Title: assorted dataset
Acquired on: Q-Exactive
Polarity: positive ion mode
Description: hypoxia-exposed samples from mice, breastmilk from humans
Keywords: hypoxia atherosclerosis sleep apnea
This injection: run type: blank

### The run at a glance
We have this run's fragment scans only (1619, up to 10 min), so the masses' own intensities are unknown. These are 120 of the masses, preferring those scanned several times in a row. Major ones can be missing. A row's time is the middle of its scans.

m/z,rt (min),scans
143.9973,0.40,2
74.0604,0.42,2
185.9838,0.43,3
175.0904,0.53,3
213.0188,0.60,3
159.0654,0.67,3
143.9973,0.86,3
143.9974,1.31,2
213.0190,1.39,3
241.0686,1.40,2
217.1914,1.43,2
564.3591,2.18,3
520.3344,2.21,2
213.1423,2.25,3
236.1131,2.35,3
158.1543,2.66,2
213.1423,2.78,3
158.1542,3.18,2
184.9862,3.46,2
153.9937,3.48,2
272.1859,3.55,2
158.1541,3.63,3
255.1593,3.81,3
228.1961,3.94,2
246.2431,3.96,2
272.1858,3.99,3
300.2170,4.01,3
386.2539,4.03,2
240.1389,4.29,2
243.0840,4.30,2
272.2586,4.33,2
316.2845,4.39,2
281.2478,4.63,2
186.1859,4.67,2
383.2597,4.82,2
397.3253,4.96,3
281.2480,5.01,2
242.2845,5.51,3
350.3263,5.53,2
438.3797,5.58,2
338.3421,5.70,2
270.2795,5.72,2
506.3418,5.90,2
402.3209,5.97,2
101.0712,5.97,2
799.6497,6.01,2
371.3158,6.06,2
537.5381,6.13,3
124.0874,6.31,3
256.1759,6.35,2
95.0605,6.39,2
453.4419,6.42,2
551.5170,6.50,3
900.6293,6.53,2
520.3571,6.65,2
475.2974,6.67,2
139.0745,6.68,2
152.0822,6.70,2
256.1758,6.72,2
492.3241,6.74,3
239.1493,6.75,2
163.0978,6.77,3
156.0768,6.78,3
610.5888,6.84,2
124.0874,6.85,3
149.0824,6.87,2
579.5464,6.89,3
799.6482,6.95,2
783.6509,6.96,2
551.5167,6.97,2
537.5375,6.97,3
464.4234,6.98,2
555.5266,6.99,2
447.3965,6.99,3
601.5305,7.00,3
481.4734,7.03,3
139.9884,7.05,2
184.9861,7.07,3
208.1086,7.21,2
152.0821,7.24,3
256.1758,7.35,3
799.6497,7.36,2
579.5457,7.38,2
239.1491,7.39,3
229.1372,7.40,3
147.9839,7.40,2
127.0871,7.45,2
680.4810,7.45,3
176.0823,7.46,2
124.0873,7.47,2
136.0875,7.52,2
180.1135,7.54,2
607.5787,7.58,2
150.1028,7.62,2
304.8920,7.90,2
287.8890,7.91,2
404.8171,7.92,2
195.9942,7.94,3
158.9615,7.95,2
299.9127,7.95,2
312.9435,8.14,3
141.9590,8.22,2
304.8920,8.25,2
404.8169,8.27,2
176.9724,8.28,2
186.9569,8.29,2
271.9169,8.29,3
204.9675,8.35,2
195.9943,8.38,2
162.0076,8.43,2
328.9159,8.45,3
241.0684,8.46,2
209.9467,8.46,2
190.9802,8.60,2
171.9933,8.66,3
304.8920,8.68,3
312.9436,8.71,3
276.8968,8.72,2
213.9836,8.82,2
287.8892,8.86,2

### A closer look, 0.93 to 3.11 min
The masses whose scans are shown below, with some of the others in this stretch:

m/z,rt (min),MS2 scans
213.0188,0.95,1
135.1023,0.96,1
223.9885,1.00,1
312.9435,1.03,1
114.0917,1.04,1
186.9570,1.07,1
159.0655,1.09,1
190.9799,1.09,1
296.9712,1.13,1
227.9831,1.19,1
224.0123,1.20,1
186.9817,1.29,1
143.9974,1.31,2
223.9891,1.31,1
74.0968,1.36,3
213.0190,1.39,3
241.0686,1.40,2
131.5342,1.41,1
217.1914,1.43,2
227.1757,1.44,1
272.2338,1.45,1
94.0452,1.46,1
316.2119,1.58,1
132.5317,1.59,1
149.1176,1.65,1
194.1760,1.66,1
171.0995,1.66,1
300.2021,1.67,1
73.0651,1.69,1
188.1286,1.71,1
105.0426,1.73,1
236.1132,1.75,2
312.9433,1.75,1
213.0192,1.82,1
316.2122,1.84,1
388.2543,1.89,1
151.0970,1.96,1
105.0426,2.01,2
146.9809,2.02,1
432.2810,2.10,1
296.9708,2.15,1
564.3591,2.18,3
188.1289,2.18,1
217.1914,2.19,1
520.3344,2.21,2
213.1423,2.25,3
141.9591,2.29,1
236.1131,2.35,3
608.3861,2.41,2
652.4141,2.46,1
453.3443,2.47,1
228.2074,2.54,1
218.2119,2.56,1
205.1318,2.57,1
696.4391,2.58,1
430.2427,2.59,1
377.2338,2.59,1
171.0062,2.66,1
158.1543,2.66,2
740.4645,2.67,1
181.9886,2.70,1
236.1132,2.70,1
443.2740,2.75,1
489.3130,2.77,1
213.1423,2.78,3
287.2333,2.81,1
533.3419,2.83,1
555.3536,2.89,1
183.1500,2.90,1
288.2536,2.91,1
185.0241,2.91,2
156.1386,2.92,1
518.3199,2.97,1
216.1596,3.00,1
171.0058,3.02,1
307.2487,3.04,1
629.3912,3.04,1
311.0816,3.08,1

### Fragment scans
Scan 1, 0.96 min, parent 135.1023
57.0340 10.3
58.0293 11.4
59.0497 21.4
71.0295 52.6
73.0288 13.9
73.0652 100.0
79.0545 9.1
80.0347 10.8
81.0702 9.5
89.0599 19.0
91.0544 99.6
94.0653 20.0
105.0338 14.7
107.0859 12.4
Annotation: Likely formula C6H14O3 ([M+H]+, ion C6H15O3+).

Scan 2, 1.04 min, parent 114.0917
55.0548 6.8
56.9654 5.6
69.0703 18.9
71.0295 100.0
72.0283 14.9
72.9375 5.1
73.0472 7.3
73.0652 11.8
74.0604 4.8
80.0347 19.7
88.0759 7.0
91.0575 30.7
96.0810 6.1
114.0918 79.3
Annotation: Ion formula C6H12NO+; adduct and structure open. Some main peaks are unassigned, so the spectrum may be mixed.

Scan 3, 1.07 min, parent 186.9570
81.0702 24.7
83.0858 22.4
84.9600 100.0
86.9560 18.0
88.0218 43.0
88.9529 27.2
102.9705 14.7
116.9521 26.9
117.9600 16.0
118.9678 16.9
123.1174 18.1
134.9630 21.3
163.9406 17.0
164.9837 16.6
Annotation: Likely inorganic or metal-containing ion.

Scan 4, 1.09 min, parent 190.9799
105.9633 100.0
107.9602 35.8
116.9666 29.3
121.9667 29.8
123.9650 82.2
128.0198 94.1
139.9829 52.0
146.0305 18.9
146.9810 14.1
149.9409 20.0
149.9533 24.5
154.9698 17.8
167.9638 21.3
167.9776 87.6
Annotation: Likely inorganic or metal-containing ion.

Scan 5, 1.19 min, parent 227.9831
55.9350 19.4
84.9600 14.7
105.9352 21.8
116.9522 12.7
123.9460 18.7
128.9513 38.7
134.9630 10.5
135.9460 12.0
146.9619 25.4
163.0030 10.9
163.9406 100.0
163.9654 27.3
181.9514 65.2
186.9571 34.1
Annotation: Likely inorganic or metal-containing ion.

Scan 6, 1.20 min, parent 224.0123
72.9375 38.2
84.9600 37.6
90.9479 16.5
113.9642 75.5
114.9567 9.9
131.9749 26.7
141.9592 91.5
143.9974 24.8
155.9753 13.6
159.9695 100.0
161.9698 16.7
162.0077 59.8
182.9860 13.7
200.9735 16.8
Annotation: Likely inorganic or metal-containing ion.

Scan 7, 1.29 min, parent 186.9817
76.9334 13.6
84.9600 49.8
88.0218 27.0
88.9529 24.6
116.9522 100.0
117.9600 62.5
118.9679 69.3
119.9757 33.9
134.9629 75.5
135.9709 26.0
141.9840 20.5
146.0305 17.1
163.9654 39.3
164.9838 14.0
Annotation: Likely inorganic or metal-containing ion.

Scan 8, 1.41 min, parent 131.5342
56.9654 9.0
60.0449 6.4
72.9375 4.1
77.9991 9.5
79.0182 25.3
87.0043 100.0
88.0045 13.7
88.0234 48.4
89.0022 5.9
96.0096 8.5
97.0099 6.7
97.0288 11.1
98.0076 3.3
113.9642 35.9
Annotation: Formula: undetermined. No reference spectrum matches.

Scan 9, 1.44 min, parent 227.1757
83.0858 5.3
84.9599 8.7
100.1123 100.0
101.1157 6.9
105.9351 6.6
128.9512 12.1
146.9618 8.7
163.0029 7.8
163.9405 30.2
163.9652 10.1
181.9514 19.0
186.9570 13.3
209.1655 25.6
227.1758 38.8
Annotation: Best ion formula, uncertain: C12H23N2O2+.
Assigned peaks:
  83.0858 C6H11+
  100.1123 C6H14N+
  209.1655 C12H21N2O+ (loss of H2O)
  227.1758 C12H23N2O2+ precursor
Ranked candidates for C12H22N2O2 [M+H]+:
  1,8-diazacyclotetradecane-2,7-dione, O=C1CCCCC(=O)NCCCCCCN1 (0.35)
  3-(2-methylbutyl)-6-propan-2-ylpiperazine-2,5-dione, CCC(C)CC1NC(=O)C(C(C)C)NC1=O (0.04)
  other (0.61)

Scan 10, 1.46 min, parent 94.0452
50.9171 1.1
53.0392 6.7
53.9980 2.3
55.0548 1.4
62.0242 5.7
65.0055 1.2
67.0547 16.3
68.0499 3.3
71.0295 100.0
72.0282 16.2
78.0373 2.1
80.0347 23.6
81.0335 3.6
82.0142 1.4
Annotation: Formula: undetermined. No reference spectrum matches.

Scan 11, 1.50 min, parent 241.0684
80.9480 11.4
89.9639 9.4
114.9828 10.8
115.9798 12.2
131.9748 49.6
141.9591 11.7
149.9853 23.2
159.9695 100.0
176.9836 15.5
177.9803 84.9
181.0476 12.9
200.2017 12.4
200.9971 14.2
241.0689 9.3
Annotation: Ion formula C9H14NaO6+; adduct and structure open. Some main peaks are unassigned, so the spectrum may be mixed.

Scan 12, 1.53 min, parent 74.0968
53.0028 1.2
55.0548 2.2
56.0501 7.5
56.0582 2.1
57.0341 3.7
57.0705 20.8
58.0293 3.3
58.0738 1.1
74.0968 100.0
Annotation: Ion formula C4H12N+; adduct and structure open. Likely class: Organonitrogen compounds.
Assigned peaks:
  57.0705 C4H9+ (loss of NH3)
  74.0968 C4H12N+ precursor

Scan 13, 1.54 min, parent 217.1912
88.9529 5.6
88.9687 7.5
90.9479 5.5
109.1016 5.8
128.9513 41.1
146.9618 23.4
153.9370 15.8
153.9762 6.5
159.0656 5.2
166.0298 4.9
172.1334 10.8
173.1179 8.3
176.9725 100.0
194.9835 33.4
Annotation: Mass differences fit C2H7N to 172.1334. By mass alone: 109.1016 C8H13+. Formula: undetermined. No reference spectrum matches.

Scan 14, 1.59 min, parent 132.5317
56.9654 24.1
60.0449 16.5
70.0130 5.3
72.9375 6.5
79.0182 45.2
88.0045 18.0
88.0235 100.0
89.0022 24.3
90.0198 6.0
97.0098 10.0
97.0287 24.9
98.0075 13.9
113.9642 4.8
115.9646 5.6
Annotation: Formula: undetermined. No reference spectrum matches.

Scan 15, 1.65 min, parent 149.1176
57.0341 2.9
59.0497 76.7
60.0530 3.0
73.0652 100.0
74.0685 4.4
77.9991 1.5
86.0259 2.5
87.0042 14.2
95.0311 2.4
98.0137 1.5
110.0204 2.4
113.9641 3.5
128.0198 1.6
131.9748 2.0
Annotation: Likely formula C7H16O3 ([M+H]+, ion C7H17O3+). Likely class: Organooxygen compounds.
Assigned peaks:
  59.0497 C3H7O+ (loss of C4H10O2)
  73.0652 C4H9O+ (loss of C3H8O2)
Ranked candidates for C7H16O3 [M+H]+:
  1-(1-methoxypropan-2-yloxy)propan-2-ol, COCC(C)OCC(C)O (0.13)
  2-(2-methoxypropoxy)propan-1-ol, COC(C)COC(C)CO (0.05)
  other (0.82)

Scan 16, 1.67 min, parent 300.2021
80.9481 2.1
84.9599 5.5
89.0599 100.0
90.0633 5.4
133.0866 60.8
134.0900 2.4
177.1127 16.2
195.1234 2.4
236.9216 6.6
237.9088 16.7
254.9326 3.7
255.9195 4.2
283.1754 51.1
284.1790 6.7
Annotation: Hexaethylene glycol, OCCOCCOCCOCCOCCOCCO; C12H26O7, [M+NH4]+. No standard was run. Likely class: Organooxygen compounds.
Assigned peaks:
  89.0599 C4H9O2+ (*CCOCCO)
  133.0866 C6H13O3+ (*CCOCCOCCO)
  283.1754 C12H27O7+ (loss of NH3)
Ranked candidates for C12H26O7 [M+NH4]+:
  Hexaethylene glycol, OCCOCCOCCOCCOCCOCCO (0.92)
  other (0.08)

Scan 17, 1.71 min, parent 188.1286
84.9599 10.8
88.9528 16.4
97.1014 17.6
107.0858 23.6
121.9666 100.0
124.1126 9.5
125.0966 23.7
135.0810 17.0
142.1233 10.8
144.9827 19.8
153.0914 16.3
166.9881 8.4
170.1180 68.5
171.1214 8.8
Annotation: Ion formula C9H18NO3+; adduct and structure open.
Assigned peaks:
  97.1014 C7H13+ (loss of C2H5NO3)
  107.0858 C8H11+
  124.1126 C8H14N+ (loss of CH2O2 + H2O)
  125.0966 C8H13O+ (loss of CH5NO2)
  135.0810 C9H11O+ (loss of 2 H2O + NH3)
  142.1233 C8H16NO+ (loss of CH2O2)
  153.0914 C9H13O2+ (loss of H2O + NH3)
  170.1180 C9H16NO2+ (loss of H2O)

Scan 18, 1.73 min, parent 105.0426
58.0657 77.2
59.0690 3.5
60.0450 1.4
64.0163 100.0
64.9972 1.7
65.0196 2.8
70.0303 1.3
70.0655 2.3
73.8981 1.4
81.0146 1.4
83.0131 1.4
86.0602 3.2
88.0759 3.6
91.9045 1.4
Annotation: Ion formula C4H6N2Na+; adduct and structure open. This ion alone may not settle the call.
Assigned peaks:
  64.0163 C2H3NNa+ (loss of C2H3N)

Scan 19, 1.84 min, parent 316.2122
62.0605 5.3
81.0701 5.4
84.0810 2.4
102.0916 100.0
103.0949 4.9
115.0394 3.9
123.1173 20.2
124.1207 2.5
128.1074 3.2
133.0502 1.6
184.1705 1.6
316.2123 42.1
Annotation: Likely formula C16H29NO5 ([M+H]+, ion C16H30NO5+). Likely class: Fatty Acyls.
Assigned peaks:
  62.0605 C2H8NO+
  81.0701 C6H9+
  102.0916 C5H12NO+
  123.1173 C9H15+
  316.2123 C16H30NO5+ precursor
Ranked candidates for C16H29NO5 [M+H]+:
  COC(=O)CCC(=O)OCCN1C(C)(C)CC(O)CC1(C)C (0.11)
  CC1(C)CC(OC(=O)CCCC(=O)O)CC(C)(C)N1CCO (in silico) (0.03)
  COC(=O)CCC(=O)OC1CC(C)(C)N(CCO)C(C)(C)C1 (in silico) (0.03)
  other (0.83)

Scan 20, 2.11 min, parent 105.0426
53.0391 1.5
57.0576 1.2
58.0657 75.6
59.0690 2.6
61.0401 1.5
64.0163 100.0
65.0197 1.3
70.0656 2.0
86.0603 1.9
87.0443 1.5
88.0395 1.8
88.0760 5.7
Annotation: Ion formula C4H6N2Na+; adduct and structure open. This ion alone may not settle the call.
Assigned peaks:
  64.0163 C2H3NNa+ (loss of C2H3N)

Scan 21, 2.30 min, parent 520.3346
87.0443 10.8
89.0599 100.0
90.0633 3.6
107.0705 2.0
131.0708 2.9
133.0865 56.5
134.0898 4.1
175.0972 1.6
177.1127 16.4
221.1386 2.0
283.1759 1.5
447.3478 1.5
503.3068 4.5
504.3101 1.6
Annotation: undecaethylene glycol, C22H46O12, [M+NH4]+, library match (level 2). SMILES O(CCO)CCOCCOCCOCCOCCOCCOCCOCCOCCOCCO. Class: Organic oxygen compounds > Organooxygen compounds.
Assigned peaks:
  87.0443 C4H7O2+
  89.0599 C4H9O2+ (*CCOCCO)
  131.0708 C6H11O3+
  133.0865 C6H13O3+ (*CCOCCOCCO)
  175.0972 C8H15O4+
  177.1127 C8H17O4+ (*CCOCCOCCOCCO)
  221.1386 C10H21O5+ (*CCOCCOCCOCCOCCO)
  503.3068 C22H47O12+ (loss of NH3)

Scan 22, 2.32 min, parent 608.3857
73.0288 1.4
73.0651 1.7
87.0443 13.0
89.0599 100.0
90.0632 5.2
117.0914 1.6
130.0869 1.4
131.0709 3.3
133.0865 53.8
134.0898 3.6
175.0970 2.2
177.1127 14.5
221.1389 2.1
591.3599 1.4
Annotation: Formula C26H54O14, ion [M+NH4]+. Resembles HO-PEG13-OH (OCCOCCOCCOCCOCCOCCOCCOCCOCCOCCOCCOCCOCCO) but not peak for peak; possibly an isomer.
Assigned peaks:
  73.0651 C4H9O+
  87.0443 C4H7O2+
  89.0599 C4H9O2+
  117.0914 C6H13O2+
  133.0865 C6H13O3+
  177.1127 C8H17O4+
  221.1389 C10H21O5+

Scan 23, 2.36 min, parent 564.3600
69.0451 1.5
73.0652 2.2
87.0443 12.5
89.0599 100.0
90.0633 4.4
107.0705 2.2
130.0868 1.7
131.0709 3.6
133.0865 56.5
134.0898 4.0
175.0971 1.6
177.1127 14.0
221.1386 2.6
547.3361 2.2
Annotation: C24H50O13, seen as [M+NH4]+. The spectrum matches dodecaethylene glycol, OCCOCCOCCOCCOCCOCCOCCOCCOCCOCCOCCOCCO (MSI level 2). Compound class: Organooxygen compounds.
Assigned peaks:
  73.0652 C4H9O+
  87.0443 C4H7O2+
  89.0599 C4H9O2+ (*CCOCCO)
  131.0709 C6H11O3+
  133.0865 C6H13O3+ (*CCOCCOCCO)
  175.0971 C8H15O4+
  177.1127 C8H17O4+ (*CCOCCOCCOCCO)
  221.1386 C10H21O5+ (*CCOCCOCCOCCOCCO)
  547.3361 C24H51O13+ (loss of NH3)

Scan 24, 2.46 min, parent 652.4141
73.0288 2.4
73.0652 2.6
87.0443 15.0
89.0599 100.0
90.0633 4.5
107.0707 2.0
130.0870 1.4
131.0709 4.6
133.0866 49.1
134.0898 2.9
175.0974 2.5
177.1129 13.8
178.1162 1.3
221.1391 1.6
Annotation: Tentative: HO-PEG14-OH (C28H58O15, [M+NH4]+), OCCOCCOCCOCCOCCOCCOCCOCCOCCOCCOCCOCCOCCOCCO, or a close isomer.
Assigned peaks:
  73.0652 C4H9O+
  87.0443 C4H7O2+
  89.0599 C4H9O2+
  131.0709 C6H11O3+
  133.0866 C6H13O3+
  175.0974 C8H15O4+
  177.1129 C8H17O4+
  221.1391 C10H21O5+

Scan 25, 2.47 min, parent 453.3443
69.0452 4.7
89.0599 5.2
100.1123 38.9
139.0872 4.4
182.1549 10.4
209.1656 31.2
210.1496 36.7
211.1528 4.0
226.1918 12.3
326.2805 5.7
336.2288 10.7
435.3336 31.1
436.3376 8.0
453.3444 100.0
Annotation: Ion formula C24H45N4O4+; adduct and structure open. Likely class: Lactams.
Assigned peaks:
  69.0452 C3H5N2+
  100.1123 C6H14N+
  139.0872 C7H11N2O+
  182.1549 C11H20NO+
  209.1656 C12H21N2O+
  210.1496 C12H20NO2+
  226.1918 C12H24N3O+
  326.2805 C18H36N3O2+
  336.2288 C18H30N3O3+
  435.3336 C24H43N4O3+ (loss of H2O)
  453.3444 C24H45N4O4+ precursor

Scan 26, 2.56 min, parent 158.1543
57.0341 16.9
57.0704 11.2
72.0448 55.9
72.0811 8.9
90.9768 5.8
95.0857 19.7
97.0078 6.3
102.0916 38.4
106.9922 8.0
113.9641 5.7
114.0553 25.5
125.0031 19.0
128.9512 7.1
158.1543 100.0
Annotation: Likely formula C9H19NO ([M+H]+, ion C9H20NO+).
Assigned peaks:
  57.0341 C3H5O+
  57.0704 C4H9+
  72.0448 C3H6NO+ (loss of C6H14)
  72.0811 C4H10N+ (loss of C5H10O)
  95.0857 C7H11+
  102.0916 C5H12NO+ (loss of C4H8)
  158.1543 C9H20NO+ precursor

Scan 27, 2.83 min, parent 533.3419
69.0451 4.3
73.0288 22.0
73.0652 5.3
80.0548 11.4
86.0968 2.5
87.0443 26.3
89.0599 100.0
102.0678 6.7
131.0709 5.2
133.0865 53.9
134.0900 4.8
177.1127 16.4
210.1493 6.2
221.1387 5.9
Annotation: By mass alone: 133.0865 C6H13O3+, 131.0709 C6H11O3+, 89.0599 C4H9O2+, 87.0443 C4H7O2+, 73.0652 C4H9O+, 73.0288 C3H5O2+. Possible markers: 133.0865 (polyethylene glycol unit), 89.0599 (polyethylene glycol unit). Formula: undetermined. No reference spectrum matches.

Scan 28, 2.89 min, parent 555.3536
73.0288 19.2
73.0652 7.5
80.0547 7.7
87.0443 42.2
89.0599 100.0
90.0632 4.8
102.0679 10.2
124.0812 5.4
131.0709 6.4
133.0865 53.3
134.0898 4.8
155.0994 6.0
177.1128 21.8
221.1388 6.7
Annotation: By mass alone: 133.0865 C6H13O3+, 131.0709 C6H11O3+, 89.0599 C4H9O2+, 87.0443 C4H7O2+, 73.0652 C4H9O+, 73.0288 C3H5O2+. Possible markers: 133.0865 (polyethylene glycol unit), 89.0599 (polyethylene glycol unit). Formula: undetermined. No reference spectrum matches.

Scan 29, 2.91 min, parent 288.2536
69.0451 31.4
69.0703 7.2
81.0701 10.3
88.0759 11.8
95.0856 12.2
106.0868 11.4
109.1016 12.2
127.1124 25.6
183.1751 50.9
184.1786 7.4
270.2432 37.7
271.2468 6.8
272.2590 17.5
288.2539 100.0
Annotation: Ion formula C16H34NO3+; adduct and structure open.
Assigned peaks:
  69.0703 C5H9+
  81.0701 C6H9+
  95.0856 C7H11+
  109.1016 C8H13+
  127.1124 C8H15O+
  183.1751 C12H23O+
  270.2432 C16H32NO2+ (loss of H2O)
  288.2539 C16H34NO3+ precursor

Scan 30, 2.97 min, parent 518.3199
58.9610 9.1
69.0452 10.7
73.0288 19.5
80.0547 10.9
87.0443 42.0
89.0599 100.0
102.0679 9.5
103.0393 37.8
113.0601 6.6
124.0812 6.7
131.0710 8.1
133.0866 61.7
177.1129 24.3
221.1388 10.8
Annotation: Likely formula C22H44O12 ([M+NH4]+, ion C22H48NO12+). Likely class: Carboxylic acids and derivatives.
Assigned peaks:
  73.0288 C3H5O2+
  87.0443 C4H7O2+
  89.0599 C4H9O2+
  103.0393 C4H7O3+
  113.0601 C6H9O2+
  131.0710 C6H11O3+
  133.0866 C6H13O3+
  177.1129 C8H17O4+
  221.1388 C10H21O5+
Ranked candidates for C22H44O12 [M+NH4]+:
  CCOC(=O)COCCOCCOCCOCCOCCOCCOCCOCCOCCO (in silico) (0.20)
  COC(=O)CCOCCOCCOCCOCCOCCOCCOCCOCCOCCO (0.03)
  other (0.77)

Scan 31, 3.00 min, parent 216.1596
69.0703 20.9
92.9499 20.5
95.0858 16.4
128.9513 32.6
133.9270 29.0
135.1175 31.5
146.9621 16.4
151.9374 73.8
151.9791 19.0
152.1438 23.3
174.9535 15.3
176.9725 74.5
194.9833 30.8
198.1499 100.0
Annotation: Best ion formula, uncertain: C11H22NO3+. The call may need more than this one scan. Some main peaks are unassigned, so the spectrum may be mixed.

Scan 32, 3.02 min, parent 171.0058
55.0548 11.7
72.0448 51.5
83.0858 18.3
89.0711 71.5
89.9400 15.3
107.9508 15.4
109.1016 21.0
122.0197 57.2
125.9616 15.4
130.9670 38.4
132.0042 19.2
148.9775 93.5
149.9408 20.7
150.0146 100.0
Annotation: Likely inorganic or metal-containing ion.

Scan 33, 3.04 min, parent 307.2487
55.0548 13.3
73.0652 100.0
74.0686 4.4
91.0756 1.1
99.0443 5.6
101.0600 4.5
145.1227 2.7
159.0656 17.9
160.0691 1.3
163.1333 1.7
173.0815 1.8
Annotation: Ion formula C16H35O5+; adduct and structure open.
Assigned peaks:
  55.0548 C4H7+
  73.0652 C4H9O+
  99.0443 C5H7O2+
  101.0600 C5H9O2+
Ranked candidates for C16H34O5 [M+H]+:
  4-[4-[4-(4-hydroxybutoxy)butoxy]butoxy]butan-1-ol, OCCCCOCCCCOCCCCOCCCCO (0.12)
  other (0.88)

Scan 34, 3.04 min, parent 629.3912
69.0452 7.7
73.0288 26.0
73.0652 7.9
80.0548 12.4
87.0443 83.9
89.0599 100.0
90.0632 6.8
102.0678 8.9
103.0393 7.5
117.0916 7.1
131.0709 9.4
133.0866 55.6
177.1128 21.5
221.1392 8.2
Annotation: Formula candidates: C33H57O11+, score 0.54. The first would be C33H56O11 as [M+H]+. Under C33H57O11+: assigned product ions: 221.1392 C10H21O5+, 177.1128 C8H17O4+, 133.0866 C6H13O3+, 131.0709 C6H11O3+, 117.0916 C6H13O2+, 103.0393 C4H7O3+, 89.0599 C4H9O2+, 87.0443 C4H7O2+, 73.0652 C4H9O+, 73.0288 C3H5O2+. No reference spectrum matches.

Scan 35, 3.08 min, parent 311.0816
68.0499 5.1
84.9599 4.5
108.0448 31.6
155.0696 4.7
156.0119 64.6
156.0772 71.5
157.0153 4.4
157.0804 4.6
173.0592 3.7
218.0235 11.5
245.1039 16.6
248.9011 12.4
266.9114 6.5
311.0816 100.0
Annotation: C12H14N4O4S, seen as [M+H]+. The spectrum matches Sulfadimethoxine, COc1cc(NS(=O)(=O)c2ccc(N)cc2)nc(OC)n1 (MSI level 2). The spectrum does not separate it from Sulfadoxine (COc1ncnc(NS(=O)(=O)c2ccc(N)cc2)c1OC).
Assigned peaks:
  108.0448 C6H6NO+
  156.0119 C6H6NO2S+
  156.0772 C6H10N3O2+
  218.0235 C6H8N3O4S+ (loss of C6H7N)
  245.1039 C12H13N4O2+ (loss of H2O2S)
  311.0816 C12H15N4O4S+ precursor

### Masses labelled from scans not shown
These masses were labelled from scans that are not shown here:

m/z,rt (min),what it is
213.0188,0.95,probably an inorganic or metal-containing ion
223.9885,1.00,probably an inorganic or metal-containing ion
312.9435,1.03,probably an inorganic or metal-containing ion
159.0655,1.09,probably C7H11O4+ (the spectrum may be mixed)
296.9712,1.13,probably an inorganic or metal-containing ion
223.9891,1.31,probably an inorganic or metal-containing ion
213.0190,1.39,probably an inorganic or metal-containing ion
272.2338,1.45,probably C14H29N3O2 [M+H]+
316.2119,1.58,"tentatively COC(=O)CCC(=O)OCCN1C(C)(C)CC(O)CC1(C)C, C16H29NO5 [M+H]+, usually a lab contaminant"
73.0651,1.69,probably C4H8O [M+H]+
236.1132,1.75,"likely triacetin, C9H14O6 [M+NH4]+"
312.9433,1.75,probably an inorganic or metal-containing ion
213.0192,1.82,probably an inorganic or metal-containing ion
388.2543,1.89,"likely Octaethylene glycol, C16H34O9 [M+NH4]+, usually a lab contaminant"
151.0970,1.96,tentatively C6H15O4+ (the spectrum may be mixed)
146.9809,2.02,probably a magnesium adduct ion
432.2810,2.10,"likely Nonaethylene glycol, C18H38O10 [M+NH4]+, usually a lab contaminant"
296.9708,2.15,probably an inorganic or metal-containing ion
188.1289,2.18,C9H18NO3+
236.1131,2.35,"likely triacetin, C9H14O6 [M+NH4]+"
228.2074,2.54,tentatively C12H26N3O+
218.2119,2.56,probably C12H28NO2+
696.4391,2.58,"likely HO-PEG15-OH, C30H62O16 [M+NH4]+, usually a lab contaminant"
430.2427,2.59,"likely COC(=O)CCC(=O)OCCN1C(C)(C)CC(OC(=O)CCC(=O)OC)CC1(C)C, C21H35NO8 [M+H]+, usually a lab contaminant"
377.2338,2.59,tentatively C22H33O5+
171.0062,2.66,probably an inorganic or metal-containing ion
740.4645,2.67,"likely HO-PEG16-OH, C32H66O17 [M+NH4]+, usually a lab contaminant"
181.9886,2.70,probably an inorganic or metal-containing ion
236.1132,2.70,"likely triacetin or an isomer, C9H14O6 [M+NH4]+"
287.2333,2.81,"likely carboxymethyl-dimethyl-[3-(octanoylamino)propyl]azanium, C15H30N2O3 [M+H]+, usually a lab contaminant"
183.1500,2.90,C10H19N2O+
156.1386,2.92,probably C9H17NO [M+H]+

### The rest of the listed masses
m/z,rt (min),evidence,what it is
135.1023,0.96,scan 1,probably C6H14O3 [M+H]+
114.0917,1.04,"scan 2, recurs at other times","probably C6H12NO+ (the spectrum may be mixed) (perhaps background, or a peak's tail)"
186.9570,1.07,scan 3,probably an inorganic or metal-containing ion
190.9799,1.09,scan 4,probably an inorganic or metal-containing ion
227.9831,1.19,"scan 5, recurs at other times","probably an inorganic or metal-containing ion (perhaps background, or a peak's tail)"
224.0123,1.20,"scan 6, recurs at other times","probably an inorganic or metal-containing ion (perhaps background, or a peak's tail)"
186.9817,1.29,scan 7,probably an inorganic or metal-containing ion
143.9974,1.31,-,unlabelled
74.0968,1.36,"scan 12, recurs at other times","C4H12N+ (perhaps background, or a peak's tail)"
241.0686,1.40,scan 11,probably C9H14NaO6+ (the spectrum may be mixed)
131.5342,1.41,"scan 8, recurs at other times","unlabelled (perhaps background, or a peak's tail)"
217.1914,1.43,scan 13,unlabelled
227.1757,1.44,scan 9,tentatively C12H23N2O2+
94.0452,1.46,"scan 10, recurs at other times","unlabelled (perhaps background, or a peak's tail)"
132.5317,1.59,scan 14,unlabelled
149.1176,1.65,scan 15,probably C7H16O3 [M+H]+
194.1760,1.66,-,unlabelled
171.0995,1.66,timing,probably [M+Na]+ of the molecule that gives 149.1176 (C7H16O3)
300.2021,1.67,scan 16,"Hexaethylene glycol, C12H26O7 [M+NH4]+, usually a lab contaminant"
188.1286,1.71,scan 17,C9H18NO3+
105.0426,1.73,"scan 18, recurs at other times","probably C4H6N2Na+ (perhaps background, or a peak's tail)"
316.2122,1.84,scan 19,probably C16H29NO5 [M+H]+
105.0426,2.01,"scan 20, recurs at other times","probably C4H6N2Na+ (perhaps background, or a peak's tail)"
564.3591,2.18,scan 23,"putatively dodecaethylene glycol, C24H50O13 [M+NH4]+, usually a lab contaminant"
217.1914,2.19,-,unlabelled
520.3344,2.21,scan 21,"putatively undecaethylene glycol, C22H46O12 [M+NH4]+, usually a lab contaminant"
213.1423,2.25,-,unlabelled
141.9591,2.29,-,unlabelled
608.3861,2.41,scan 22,"tentatively HO-PEG13-OH or an isomer, C26H54O14 [M+NH4]+, usually a lab contaminant"
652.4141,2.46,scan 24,"tentatively HO-PEG14-OH or an isomer, C28H58O15 [M+NH4]+, usually a lab contaminant"
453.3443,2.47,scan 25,C24H45N4O4+
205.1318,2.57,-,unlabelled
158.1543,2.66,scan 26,probably C9H19NO [M+H]+
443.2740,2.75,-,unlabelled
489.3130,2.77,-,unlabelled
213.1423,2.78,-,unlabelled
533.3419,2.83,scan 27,unlabelled
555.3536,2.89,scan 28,unlabelled
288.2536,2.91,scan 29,C16H34NO3+
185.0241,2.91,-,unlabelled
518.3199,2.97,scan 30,probably C22H44O12 [M+NH4]+
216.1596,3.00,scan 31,tentatively C11H22NO3+ (the spectrum may be mixed)
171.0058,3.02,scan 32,probably an inorganic or metal-containing ion
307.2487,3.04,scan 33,C16H35O5+
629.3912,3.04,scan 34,unlabelled
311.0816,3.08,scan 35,"putatively Sulfadimethoxine or an isomer, C12H14N4O4S [M+H]+, often an added standard"

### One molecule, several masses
- At 1.65 min, 2 masses probably come from one molecule, C7H16O3: 149.1176 [M+H]+ and 171.0995 [M+Na]+.